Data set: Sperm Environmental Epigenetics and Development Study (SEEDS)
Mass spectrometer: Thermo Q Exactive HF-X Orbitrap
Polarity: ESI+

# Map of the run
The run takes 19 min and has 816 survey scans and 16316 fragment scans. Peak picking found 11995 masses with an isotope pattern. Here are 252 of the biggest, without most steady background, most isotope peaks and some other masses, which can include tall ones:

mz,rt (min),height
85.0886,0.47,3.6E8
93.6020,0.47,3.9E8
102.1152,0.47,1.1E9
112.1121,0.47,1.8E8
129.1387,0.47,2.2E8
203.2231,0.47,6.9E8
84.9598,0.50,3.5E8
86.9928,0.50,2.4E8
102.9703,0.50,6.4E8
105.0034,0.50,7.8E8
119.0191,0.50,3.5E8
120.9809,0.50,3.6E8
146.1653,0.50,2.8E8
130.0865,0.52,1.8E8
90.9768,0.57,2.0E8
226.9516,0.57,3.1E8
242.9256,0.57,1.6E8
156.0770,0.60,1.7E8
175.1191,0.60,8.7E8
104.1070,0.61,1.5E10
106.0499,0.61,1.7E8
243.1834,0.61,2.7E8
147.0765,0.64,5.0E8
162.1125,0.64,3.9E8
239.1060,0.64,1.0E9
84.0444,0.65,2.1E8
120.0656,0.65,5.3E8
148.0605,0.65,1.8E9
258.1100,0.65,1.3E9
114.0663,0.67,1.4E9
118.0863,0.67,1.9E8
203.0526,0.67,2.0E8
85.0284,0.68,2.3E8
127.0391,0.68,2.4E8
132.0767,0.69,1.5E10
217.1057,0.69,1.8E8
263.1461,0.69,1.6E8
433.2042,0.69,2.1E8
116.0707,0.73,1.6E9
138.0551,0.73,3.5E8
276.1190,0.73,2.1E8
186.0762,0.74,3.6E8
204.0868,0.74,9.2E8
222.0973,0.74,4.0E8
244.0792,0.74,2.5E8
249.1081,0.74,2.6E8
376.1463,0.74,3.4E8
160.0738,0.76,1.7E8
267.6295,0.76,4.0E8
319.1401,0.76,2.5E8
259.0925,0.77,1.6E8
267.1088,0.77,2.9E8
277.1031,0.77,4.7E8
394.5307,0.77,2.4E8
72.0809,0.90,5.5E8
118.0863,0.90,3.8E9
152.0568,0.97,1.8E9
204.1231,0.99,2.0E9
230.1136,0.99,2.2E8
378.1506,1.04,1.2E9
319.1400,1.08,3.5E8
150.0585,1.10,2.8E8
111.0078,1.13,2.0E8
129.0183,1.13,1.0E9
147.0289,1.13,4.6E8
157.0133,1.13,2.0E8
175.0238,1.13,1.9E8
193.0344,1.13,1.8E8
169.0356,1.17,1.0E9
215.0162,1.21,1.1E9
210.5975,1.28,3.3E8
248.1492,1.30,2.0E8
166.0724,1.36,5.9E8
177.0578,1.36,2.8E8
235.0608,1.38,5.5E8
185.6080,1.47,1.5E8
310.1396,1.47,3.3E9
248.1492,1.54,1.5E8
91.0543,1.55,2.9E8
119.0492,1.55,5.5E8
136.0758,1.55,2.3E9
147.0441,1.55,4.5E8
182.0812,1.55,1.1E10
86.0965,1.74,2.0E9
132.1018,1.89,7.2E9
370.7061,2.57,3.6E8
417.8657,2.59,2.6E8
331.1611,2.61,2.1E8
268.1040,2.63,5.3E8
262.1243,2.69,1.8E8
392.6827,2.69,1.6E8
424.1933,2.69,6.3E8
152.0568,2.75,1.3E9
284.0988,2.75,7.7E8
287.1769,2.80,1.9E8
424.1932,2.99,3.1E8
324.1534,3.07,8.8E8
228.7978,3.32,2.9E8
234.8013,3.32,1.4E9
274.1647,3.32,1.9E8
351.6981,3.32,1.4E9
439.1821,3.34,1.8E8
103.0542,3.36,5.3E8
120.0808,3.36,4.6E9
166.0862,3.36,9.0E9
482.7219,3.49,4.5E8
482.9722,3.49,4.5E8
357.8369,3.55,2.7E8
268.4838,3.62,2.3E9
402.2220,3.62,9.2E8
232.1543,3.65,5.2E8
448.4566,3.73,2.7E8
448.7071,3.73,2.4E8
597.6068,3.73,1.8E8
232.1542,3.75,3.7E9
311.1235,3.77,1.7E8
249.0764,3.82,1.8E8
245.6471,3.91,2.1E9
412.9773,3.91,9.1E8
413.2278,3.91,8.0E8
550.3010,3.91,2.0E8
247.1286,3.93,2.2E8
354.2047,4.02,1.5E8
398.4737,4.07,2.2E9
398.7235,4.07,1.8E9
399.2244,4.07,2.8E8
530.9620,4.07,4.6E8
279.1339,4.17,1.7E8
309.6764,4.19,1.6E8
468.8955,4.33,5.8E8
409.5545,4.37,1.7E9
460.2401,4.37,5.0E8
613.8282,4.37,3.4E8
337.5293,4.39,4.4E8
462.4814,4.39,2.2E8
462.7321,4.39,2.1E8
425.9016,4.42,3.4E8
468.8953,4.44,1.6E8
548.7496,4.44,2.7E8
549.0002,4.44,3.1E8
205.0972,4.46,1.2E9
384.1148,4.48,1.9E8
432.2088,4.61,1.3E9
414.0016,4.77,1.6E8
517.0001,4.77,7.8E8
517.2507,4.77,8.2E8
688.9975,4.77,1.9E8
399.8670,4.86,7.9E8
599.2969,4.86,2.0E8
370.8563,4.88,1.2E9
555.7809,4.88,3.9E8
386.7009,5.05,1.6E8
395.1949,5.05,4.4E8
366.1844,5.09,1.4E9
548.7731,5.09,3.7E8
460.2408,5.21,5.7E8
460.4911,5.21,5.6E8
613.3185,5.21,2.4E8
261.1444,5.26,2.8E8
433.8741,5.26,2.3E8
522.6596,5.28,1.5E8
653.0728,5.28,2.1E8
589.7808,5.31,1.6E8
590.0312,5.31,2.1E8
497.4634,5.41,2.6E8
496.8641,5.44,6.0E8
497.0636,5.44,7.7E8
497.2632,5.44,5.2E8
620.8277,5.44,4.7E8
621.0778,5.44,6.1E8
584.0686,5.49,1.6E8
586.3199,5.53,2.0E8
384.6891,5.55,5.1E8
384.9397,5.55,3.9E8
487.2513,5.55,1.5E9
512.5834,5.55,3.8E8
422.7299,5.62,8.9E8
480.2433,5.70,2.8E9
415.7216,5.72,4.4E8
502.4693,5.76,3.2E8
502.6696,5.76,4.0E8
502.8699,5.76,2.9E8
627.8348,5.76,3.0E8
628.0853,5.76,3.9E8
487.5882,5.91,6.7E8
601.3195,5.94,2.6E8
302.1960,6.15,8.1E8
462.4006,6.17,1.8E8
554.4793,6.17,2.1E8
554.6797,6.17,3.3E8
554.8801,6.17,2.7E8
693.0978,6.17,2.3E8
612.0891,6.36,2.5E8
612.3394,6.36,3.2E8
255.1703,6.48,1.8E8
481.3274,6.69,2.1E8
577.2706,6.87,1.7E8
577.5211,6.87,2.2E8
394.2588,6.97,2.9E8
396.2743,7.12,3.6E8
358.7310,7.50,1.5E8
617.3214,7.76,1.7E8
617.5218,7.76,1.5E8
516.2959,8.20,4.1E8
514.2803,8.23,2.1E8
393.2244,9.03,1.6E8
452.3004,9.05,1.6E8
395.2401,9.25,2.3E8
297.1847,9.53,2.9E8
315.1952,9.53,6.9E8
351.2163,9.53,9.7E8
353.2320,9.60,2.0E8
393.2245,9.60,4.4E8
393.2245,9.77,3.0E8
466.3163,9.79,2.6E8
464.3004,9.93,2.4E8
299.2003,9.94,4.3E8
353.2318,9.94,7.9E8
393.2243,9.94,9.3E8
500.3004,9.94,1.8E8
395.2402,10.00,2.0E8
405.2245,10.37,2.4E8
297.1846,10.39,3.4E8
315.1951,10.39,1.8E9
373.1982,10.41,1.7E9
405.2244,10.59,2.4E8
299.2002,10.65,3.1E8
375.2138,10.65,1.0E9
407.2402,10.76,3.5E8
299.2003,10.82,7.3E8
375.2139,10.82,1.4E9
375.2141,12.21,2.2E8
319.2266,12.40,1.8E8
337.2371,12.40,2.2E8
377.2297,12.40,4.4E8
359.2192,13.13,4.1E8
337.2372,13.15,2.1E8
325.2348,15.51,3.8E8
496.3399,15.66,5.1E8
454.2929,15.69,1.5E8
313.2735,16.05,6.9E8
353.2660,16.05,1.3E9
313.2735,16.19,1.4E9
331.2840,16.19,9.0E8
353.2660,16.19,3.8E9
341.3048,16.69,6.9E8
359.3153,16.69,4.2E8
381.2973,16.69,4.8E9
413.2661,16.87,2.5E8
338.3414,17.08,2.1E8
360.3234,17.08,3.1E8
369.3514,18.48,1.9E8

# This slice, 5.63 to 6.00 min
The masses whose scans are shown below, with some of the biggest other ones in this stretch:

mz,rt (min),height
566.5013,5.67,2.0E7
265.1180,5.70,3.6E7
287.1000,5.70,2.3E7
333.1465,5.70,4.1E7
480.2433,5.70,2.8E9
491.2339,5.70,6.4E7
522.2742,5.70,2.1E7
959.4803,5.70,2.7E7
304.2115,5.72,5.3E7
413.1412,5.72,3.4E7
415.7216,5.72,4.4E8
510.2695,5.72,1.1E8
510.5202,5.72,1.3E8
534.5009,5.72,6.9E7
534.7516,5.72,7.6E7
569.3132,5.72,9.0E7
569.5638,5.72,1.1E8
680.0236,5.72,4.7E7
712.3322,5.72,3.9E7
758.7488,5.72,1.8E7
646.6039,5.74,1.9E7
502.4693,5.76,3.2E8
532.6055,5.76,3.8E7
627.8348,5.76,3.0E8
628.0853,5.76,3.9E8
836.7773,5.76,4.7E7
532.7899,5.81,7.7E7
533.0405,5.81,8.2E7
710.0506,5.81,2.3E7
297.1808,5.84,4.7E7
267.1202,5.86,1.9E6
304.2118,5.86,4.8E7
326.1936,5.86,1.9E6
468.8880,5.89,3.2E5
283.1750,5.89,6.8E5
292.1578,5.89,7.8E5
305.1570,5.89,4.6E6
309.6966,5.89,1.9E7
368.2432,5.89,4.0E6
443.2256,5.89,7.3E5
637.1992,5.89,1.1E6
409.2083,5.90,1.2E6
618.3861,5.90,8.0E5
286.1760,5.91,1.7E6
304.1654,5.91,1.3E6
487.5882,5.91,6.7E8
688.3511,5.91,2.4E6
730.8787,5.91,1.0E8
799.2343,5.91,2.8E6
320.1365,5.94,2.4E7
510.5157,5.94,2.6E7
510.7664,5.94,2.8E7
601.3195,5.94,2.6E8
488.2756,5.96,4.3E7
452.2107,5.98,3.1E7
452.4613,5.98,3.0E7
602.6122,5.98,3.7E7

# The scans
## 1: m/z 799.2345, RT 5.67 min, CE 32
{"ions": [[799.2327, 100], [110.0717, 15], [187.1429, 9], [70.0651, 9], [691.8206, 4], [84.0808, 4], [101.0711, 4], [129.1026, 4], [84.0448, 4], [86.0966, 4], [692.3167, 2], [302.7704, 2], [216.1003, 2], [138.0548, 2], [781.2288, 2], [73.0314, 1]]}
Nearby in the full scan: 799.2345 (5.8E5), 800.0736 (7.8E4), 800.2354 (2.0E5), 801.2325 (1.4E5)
Low-mass fragments fit 138.0548 C7H8NO2+, 129.1026 C6H13N2O+, 110.0717 C5H8N3+, 101.0711 C4H9N2O+, 86.0966 C5H12N+, 84.0808 C5H10N+, 84.0448 C4H6NO+, 70.0651 C4H8N+. No confident formula. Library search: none.

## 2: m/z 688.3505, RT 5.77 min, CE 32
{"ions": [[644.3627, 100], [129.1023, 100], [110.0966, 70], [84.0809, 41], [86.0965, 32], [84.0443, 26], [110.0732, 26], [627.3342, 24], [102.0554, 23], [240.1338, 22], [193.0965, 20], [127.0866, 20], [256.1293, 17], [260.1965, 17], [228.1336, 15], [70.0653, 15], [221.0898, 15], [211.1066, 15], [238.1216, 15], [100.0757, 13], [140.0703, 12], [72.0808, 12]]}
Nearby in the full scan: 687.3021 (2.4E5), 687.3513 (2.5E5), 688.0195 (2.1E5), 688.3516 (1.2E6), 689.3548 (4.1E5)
Mass differences fit CO2 to 644.3627. Low-mass fragments fit 140.0703 C7H10NO2+, 129.1023 C6H13N2O+, 127.0866 C6H11N2O+, 110.0966 C7H12N+, 102.0554 C4H8NO2+, 100.0757 C5H10NO+, 86.0965 C5H12N+, 84.0809 C5H10N+, 84.0443 C4H6NO+, 72.0808 C4H10N+, 70.0653 C4H8N+. No confident formula. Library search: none.

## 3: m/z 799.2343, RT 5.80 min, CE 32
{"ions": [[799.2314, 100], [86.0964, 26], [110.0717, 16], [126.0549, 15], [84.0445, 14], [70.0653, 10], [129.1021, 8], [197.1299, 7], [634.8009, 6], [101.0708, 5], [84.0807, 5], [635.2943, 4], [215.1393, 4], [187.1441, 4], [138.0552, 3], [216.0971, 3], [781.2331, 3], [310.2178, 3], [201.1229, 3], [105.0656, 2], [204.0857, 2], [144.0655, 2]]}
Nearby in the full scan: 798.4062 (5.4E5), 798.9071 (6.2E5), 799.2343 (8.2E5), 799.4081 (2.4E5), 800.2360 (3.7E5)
Low-mass fragments fit 144.0655 C6H10NO3+, 138.0552 C7H8NO2+, 129.1021 C6H13N2O+, 126.0549 C6H8NO2+, 110.0717 C5H8N3+, 105.0656 C3H9N2O2+, 101.0708 C4H9N2O+, 86.0964 C5H12N+, 84.0807 C5H10N+, 84.0445 C4H6NO+, 70.0653 C4H8N+. No confident formula. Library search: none. The spectrum may be mixed.

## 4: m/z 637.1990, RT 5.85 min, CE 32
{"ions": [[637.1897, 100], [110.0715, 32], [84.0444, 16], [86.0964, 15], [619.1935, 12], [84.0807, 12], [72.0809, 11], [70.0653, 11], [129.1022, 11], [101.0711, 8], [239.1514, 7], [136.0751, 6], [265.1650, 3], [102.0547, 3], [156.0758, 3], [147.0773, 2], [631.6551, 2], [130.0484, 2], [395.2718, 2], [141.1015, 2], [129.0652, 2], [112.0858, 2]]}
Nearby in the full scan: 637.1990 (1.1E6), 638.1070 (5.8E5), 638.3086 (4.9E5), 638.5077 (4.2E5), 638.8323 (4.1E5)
Low-mass fragments fit 129.1022 C6H13N2O+, 110.0715 C5H8N3+, 102.0547 C4H8NO2+, 101.0711 C4H9N2O+, 86.0964 C5H12N+, 84.0807 C5H10N+, 84.0444 C4H6NO+, 72.0809 C4H10N+, 70.0653 C4H8N+. No confident formula. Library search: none.

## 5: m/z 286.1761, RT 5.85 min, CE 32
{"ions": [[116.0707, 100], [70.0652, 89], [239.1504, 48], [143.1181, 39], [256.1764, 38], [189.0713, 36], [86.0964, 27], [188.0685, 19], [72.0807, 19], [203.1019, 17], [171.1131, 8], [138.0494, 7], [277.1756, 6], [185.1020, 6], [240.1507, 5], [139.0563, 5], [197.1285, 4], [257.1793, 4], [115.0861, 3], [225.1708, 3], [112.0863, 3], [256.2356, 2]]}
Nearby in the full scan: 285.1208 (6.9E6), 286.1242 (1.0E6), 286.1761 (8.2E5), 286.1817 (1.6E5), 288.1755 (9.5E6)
Likely formula C13H23N3O4 ([M+H]+, ion C13H24N3O4+). Likely class: Carboxylic acids and derivatives. The spectrum may be mixed.
Peak formulas, by exact mass:
  203.1019: C8H15N2O4+ loss of C5H9N
  197.1285: C10H17N2O2+ loss of C3H7NO2
  171.1131: C8H15N2O2+
  143.1181: C7H15N2O+
  116.0707: C5H10NO2+
  86.0964: C5H12N+
  72.0807: C4H10N+
  70.0652: C4H8N+
Chance of each structure for C13H23N3O4 [M+H]+:
  0.15 CC(C)CC(N)C(=O)NCC(=O)N1CCCC1C(=O)O
  0.11 Gly-Leu-Pro, CC(C)CC(NC(=O)CN)C(=O)N1CCCC1C(=O)O
  0.08 Gly-Ile-Pro, CCC(C)C(NC(=O)CN)C(=O)N1CCCC1C(=O)O
  0.07 Ile-Gly-Pro, CCC(C)C(N)C(=O)NCC(=O)N1CCCC1C(=O)O
  0.04 Ala-Val-Pro, CC(N)C(=O)NC(C(=O)N1CCCC1C(=O)O)C(C)C
  0.55 none of these

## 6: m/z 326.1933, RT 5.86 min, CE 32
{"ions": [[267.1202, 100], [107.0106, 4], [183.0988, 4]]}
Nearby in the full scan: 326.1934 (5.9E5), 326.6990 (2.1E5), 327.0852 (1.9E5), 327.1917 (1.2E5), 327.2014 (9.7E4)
Tentatively the lipid CAR 8:0;O (C15H29NO5, [M+Na]+).
Peak formulas, by exact mass:
  267.1202: C12H20NaO5+ loss of C3H9N
  107.0106: C4H4NaO2+

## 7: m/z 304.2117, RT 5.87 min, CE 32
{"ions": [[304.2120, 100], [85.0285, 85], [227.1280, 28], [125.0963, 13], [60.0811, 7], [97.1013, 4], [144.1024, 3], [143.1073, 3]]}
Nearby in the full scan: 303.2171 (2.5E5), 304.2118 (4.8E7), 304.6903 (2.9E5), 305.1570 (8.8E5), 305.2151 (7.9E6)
Elutes with scan 6, and the two masses fit one molecule, C15H29NO5, as [M+Na]+ there and [M+H]+ here. [M+H]+ of CAR 8:0;O, C15H29NO5 (rule-based lipid annotation).
Peak formulas, by exact mass:
  304.2120: precursor
  227.1280: C12H19O4+
  144.1024: C7H14NO2+
  125.0963: C8H13O+
  97.1013: C7H13+
  85.0285: C4H5O2+
  60.0811: C3H10N+

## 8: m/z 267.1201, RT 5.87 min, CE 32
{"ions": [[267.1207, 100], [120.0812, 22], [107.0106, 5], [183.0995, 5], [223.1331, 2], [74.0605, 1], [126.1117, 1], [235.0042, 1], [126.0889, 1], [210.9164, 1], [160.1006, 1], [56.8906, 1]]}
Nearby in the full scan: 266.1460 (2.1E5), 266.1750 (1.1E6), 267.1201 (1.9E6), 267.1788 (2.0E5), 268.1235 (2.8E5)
Low-mass fragments fit 120.0812 C8H10N+. No confident formula. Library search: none.

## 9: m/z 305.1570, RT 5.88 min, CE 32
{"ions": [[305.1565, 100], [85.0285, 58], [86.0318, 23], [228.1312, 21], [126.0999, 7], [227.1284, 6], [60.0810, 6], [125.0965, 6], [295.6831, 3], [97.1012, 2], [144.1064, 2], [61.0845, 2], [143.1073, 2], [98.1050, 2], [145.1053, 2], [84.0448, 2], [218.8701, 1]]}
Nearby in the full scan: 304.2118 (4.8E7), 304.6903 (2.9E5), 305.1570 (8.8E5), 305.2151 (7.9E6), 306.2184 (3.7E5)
[M+Na]+ of C12H26O7, probably Hexaethylene glycol, OCCOCCOCCOCCOCCOCCO. Likely class: Organooxygen compounds. Another ion of the same compound would help confirm this. The spectrum may be mixed.
Peak formulas, by exact mass:
  305.1565: precursor
  227.1284: C12H19O4+
  125.0965: C8H13O+
  85.0285: C4H5O2+

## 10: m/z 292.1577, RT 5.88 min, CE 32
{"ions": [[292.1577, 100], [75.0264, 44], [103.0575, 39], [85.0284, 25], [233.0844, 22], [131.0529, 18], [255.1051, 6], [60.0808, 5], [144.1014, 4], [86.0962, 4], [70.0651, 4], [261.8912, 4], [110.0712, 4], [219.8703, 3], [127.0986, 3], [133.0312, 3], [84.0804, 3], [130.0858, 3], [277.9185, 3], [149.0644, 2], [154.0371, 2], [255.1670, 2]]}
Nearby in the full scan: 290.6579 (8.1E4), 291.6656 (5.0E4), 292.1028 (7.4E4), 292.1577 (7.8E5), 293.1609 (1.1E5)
Tentative composition C13H26NO4S+.
Peak formulas, by exact mass:
  292.1577: precursor
  233.0844: C10H17O4S+ loss of C3H9N
  144.1014: C7H14NO2+
  133.0312: C5H9O2S+
  131.0529: C6H11OS+
  130.0858: C6H12NO2+
  103.0575: C5H11S+
  86.0962: C5H12N+
  85.0284: C4H5O2+
  84.0804: C5H10N+
  75.0264: C3H7S+
  70.0651: C4H8N+
  60.0808: C3H10N+

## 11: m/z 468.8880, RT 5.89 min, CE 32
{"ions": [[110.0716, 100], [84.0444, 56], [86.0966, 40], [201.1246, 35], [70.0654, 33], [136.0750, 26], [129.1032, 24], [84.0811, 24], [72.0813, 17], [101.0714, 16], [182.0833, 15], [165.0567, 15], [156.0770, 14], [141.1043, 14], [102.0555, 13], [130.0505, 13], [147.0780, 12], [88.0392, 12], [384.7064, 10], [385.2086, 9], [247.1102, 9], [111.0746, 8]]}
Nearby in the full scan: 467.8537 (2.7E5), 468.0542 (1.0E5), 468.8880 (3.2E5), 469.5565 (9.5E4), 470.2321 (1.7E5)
Low-mass fragments fit 156.0770 C6H10N3O2+, 130.0505 C5H8NO3+, 110.0716 C5H8N3+, 102.0555 C4H8NO2+, 101.0714 C4H9N2O+, 88.0392 C3H6NO2+, 86.0966 C5H12N+, 84.0811 C5H10N+, 84.0444 C4H6NO+, 72.0813 C4H10N+, 70.0654 C4H8N+. No confident formula. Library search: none.

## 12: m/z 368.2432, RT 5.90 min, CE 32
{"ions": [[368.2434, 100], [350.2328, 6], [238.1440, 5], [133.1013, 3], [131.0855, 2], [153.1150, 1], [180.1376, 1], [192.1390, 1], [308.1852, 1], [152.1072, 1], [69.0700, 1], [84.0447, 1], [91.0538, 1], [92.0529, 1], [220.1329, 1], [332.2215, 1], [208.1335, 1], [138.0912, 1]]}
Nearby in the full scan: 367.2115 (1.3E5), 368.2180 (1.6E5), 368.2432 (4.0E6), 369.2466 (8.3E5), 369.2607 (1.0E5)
Likely formula C20H33NO5 ([M+H]+, ion C20H34NO5+).
Peak formulas, by exact mass:
  368.2434: precursor
  350.2328: C20H32NO4+ loss of H2O
  332.2215: C20H30NO3+ loss of 2 H2O
  308.1852: C17H26NO4+ loss of C3H8O
  238.1440: C13H20NO3+
  220.1329: C13H18NO2+
  208.1335: C12H18NO2+
  192.1390: C12H18NO+
  180.1376: C11H18NO+
  152.1072: C9H14NO+
  138.0912: C8H12NO+
  133.1013: C10H13+
  131.0855: C10H11+
  91.0538: C7H7+
  84.0447: C4H6NO+
  69.0700: C5H9+

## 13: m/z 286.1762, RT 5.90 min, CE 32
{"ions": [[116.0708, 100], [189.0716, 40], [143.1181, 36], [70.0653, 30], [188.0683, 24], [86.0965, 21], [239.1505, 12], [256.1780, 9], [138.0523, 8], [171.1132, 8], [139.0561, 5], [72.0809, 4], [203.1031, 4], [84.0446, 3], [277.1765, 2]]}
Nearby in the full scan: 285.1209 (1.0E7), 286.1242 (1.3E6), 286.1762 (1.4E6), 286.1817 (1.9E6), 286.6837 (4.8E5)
Likely formula C13H23N3O4 ([M+H]+, ion C13H24N3O4+). Likely class: Carboxylic acids and derivatives.
Peak formulas, by exact mass:
  171.1132: C8H15N2O2+
  143.1181: C7H15N2O+
  116.0708: C5H10NO2+
  86.0965: C5H12N+
  72.0809: C4H10N+
  70.0653: C4H8N+
Chance of each structure for C13H23N3O4 [M+H]+:
  0.07 Gly-Ile-Pro, CCC(C)C(NC(=O)CN)C(=O)N1CCCC1C(=O)O
  0.06 Gly-Leu-Pro, CC(C)CC(NC(=O)CN)C(=O)N1CCCC1C(=O)O
  0.05 CC(C)CC(N)C(=O)NCC(=O)N1CCCC1C(=O)O
  0.82 none of these

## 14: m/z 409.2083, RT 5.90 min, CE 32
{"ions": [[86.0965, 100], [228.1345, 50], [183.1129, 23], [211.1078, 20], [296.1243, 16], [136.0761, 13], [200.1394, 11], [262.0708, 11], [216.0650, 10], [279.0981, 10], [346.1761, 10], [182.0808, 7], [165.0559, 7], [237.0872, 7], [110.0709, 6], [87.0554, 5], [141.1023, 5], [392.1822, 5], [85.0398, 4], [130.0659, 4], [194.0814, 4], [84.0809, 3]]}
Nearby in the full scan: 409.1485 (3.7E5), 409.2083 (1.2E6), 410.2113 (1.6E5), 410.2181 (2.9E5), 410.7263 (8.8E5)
Tentatively Ile-Asn-Tyr, CCC(C)C(N)C(=O)NC(CC(N)=O)C(=O)NC(Cc1ccc(O)cc1)C(=O)O or a related isomer (C19H28N4O6, [M+H]+). Likely class: Polypeptides.
Peak formulas, by exact mass:
  392.1822: C19H26N3O6+ loss of NH3
  346.1761: C18H24N3O4+ loss of CH5NO2
  296.1243: C13H18N3O5+
  279.0981: C13H15N2O5+
  262.0708: C13H12NO5+
  237.0872: C11H13N2O4+
  228.1345: C10H18N3O3+
  216.0650: C12H10NO3+
  211.1078: C10H15N2O3+
  200.1394: C9H18N3O2+
  183.1129: C9H15N2O2+
  182.0808: C9H12NO3+
  141.1023: C7H13N2O+
  136.0761: C8H10NO+
  110.0709: C5H8N3+
  87.0554: C3H7N2O+
  86.0965: C5H12N+
  85.0398: C3H5N2O+
Chance of each structure for C19H28N4O6 [M+H]+:
  0.16 Ile-Asn-Tyr, CCC(C)C(N)C(=O)NC(CC(N)=O)C(=O)NC(Cc1ccc(O)cc1)C(=O)O
  0.14 Leu-Asn-Tyr, CC(C)CC(N)C(=O)NC(CC(N)=O)C(=O)NC(Cc1ccc(O)cc1)C(=O)O
  0.70 none of these

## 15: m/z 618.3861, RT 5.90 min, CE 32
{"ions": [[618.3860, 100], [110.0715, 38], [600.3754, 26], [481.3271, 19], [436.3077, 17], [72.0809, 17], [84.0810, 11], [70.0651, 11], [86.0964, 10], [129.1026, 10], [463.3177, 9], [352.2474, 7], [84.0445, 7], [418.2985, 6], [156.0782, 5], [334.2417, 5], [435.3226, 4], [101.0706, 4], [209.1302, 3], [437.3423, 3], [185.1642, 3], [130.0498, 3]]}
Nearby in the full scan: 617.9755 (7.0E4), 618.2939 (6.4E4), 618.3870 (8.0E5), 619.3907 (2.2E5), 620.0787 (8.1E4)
Mass differences fit H2O to 600.3754. Ranked ion formulas (unconfirmed): C32H52N5O7+, score 0.73. If right, neutral C32H51N5O7, [M+H]+. Under C32H52N5O7+: fragment formulas: 600.3754 C32H50N5O6+, 481.3271 C26H45N2O6+, 463.3177 C26H43N2O5+, 435.3226 C25H43N2O4+, 185.1642 C10H21N2O+, 130.0498 C5H8NO3+, 129.1026 C6H13N2O+, 110.0715 C5H8N3+, 101.0706 C4H9N2O+, 86.0964 C5H12N+, 84.0810 C5H10N+, 84.0445 C4H6NO+, 72.0809 C4H10N+, 70.0651 C4H8N+. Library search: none.

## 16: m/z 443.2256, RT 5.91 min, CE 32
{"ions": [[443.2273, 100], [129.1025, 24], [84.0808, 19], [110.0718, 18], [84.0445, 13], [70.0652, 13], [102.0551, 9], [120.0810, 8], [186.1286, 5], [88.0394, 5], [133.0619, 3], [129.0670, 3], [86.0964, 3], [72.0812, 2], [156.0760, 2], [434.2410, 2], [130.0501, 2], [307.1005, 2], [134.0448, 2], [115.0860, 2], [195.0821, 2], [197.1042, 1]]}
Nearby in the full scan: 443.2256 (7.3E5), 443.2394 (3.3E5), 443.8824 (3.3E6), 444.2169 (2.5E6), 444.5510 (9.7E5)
Low-mass fragments fit 130.0501 C5H8NO3+, 129.1025 C6H13N2O+, 120.0810 C8H10N+, 110.0718 C5H8N3+, 102.0551 C4H8NO2+, 88.0394 C3H6NO2+, 86.0964 C5H12N+, 84.0808 C5H10N+, 84.0445 C4H6NO+, 72.0812 C4H10N+, 70.0652 C4H8N+. No confident formula. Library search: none. The spectrum may be mixed.

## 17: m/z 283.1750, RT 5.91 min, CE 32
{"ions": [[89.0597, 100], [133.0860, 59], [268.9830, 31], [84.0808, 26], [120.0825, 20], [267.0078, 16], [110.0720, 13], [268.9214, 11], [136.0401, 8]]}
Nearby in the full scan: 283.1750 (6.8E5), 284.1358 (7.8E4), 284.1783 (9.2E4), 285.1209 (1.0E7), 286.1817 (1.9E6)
Appears at about the same time as scan 9, and together they fit one molecule, C12H26O7, as [M+Na]+ there and [M+H]+ here. Going by this scan only: Low-mass fragments fit 133.0860 C6H13O3+, 89.0597 C4H9O2+, 84.0808 C5H10N+. No confident formula. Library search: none.

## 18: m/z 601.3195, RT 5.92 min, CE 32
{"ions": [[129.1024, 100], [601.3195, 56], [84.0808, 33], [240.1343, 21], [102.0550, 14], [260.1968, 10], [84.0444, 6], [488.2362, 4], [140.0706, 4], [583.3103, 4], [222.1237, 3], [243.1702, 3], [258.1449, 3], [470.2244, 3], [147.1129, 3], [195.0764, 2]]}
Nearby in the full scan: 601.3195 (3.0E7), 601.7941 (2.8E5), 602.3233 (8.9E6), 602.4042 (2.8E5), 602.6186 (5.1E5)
Likely formula C26H44N6O10 ([M+H]+, ion C26H45N6O10+). Likely class: Polypeptides.
Peak formulas, by exact mass:
  601.3195: precursor
  488.2362: C20H34N5O9+
  260.1968: C12H26N3O3+
  240.1343: C11H18N3O3+
  140.0706: C7H10NO2+
  129.1024: C6H13N2O+
  102.0550: C4H8NO2+
  84.0808: C5H10N+
  84.0444: C4H6NO+

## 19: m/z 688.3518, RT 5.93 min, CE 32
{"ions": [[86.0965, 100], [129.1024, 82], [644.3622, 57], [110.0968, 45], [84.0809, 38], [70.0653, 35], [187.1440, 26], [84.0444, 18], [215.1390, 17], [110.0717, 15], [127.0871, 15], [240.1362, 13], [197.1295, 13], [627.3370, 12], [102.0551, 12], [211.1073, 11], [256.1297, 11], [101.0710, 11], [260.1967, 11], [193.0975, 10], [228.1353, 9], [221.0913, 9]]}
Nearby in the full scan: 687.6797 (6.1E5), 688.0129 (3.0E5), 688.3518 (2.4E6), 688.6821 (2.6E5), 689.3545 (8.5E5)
Mass differences fit CO2 to 644.3622. Low-mass fragments fit 129.1024 C6H13N2O+, 127.0871 C6H11N2O+, 110.0968 C7H12N+, 110.0717 C5H8N3+, 102.0551 C4H8NO2+, 101.0710 C4H9N2O+, 86.0965 C5H12N+, 84.0809 C5H10N+, 84.0444 C4H6NO+, 70.0653 C4H8N+. No confident formula. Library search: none.

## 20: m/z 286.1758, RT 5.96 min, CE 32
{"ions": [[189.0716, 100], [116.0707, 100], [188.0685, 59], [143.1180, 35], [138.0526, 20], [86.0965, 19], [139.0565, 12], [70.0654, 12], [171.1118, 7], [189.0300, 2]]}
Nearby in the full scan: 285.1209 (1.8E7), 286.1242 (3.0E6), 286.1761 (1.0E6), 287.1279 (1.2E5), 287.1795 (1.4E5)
Likely formula C13H23N3O4 ([M+H]+, ion C13H24N3O4+). The spectrum may be mixed.

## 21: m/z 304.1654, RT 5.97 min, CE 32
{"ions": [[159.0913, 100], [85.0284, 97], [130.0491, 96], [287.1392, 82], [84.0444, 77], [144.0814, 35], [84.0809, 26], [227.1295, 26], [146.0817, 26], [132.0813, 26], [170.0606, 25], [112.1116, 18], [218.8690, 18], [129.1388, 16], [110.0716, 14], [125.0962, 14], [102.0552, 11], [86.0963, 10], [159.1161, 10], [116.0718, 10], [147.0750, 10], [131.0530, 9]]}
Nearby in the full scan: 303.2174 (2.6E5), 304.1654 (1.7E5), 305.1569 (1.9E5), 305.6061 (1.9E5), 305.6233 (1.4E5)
Likely formula C16H21N3O3 ([M+H]+, ion C16H22N3O3+). Likely class: Carboxylic acids and derivatives. The spectrum may be mixed.
Peak formulas, by exact mass:
  287.1392: C16H19N2O3+ loss of NH3
  170.0606: C11H8NO+
  159.1161: C12H15+
  159.0913: C10H11N2+
  146.0817: C6H12NO3+
  144.0814: C10H10N+
  132.0813: C9H10N+
  130.0491: C5H8NO3+
  129.1388: C7H17N2+
  125.0962: C8H13O+
  112.1116: C7H14N+
  110.0716: C5H8N3+
  102.0552: C4H8NO2+
  86.0963: C5H12N+
  85.0284: C4H5O2+
  84.0809: C5H10N+
  84.0444: C4H6NO+

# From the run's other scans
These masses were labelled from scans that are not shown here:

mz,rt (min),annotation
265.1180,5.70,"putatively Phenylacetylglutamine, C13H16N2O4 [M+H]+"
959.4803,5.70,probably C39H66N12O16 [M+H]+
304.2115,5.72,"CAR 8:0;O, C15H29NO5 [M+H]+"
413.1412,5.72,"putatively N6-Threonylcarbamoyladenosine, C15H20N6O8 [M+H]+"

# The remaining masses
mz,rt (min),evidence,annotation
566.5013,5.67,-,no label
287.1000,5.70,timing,probably [M+Na]+ of the molecule that gives 265.1180 (putatively Phenylacetylglutamine)
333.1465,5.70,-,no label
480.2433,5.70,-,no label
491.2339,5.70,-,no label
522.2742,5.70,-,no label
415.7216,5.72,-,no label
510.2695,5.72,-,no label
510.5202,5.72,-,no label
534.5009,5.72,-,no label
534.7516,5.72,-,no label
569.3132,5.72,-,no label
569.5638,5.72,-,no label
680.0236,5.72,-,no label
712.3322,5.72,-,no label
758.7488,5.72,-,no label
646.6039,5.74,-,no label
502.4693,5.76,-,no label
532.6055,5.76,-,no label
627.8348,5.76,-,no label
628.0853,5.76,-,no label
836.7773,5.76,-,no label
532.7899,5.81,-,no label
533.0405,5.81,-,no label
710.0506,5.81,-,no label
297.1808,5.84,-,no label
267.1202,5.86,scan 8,no label
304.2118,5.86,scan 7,"CAR 8:0;O, C15H29NO5 [M+H]+"
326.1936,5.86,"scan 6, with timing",probably [M+Na]+ of the molecule that gives 304.2118 (CAR 8:0;O)
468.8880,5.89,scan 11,no label
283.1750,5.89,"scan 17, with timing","probably [M+H]+ of the molecule that gives 305.1570 (likely Hexaethylene glycol), usually a lab contaminant"
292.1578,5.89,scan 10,tentatively C13H26NO4S+
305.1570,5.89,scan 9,"likely Hexaethylene glycol, C12H26O7 [M+Na]+ (the spectrum may be mixed), usually a lab contaminant"
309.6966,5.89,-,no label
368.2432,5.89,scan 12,probably C20H33NO5 [M+H]+
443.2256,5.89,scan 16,no label
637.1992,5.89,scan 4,no label
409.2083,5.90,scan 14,"tentatively Ile-Asn-Tyr or an isomer, C19H28N4O6 [M+H]+"
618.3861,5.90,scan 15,no label
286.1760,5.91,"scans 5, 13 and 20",probably C13H23N3O4 [M+H]+ (the spectrum may be mixed)
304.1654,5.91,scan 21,probably C16H21N3O3 [M+H]+ (the spectrum may be mixed)
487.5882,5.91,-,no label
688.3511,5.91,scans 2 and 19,no label
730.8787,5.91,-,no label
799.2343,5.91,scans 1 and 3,no label
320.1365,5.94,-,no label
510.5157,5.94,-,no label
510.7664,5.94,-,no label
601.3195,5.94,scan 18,probably C26H44N6O10 [M+H]+
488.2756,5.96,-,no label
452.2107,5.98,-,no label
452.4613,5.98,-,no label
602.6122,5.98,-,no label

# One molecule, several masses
- At 5.70 min, 2 masses probably come from one molecule, putatively Phenylacetylglutamine (C13H16N2O4): 265.1180 [M+H]+ and 287.1000 [M+Na]+.
- At 5.86 min, 2 masses probably come from one molecule, CAR 8:0;O (C15H29NO5): 304.2118 [M+H]+ and 326.1936 [M+Na]+.
- At 5.89 min, 2 masses probably come from one molecule, likely Hexaethylene glycol (C12H26O7), usually a lab contaminant: 305.1570 [M+Na]+ and 283.1750 [M+H]+.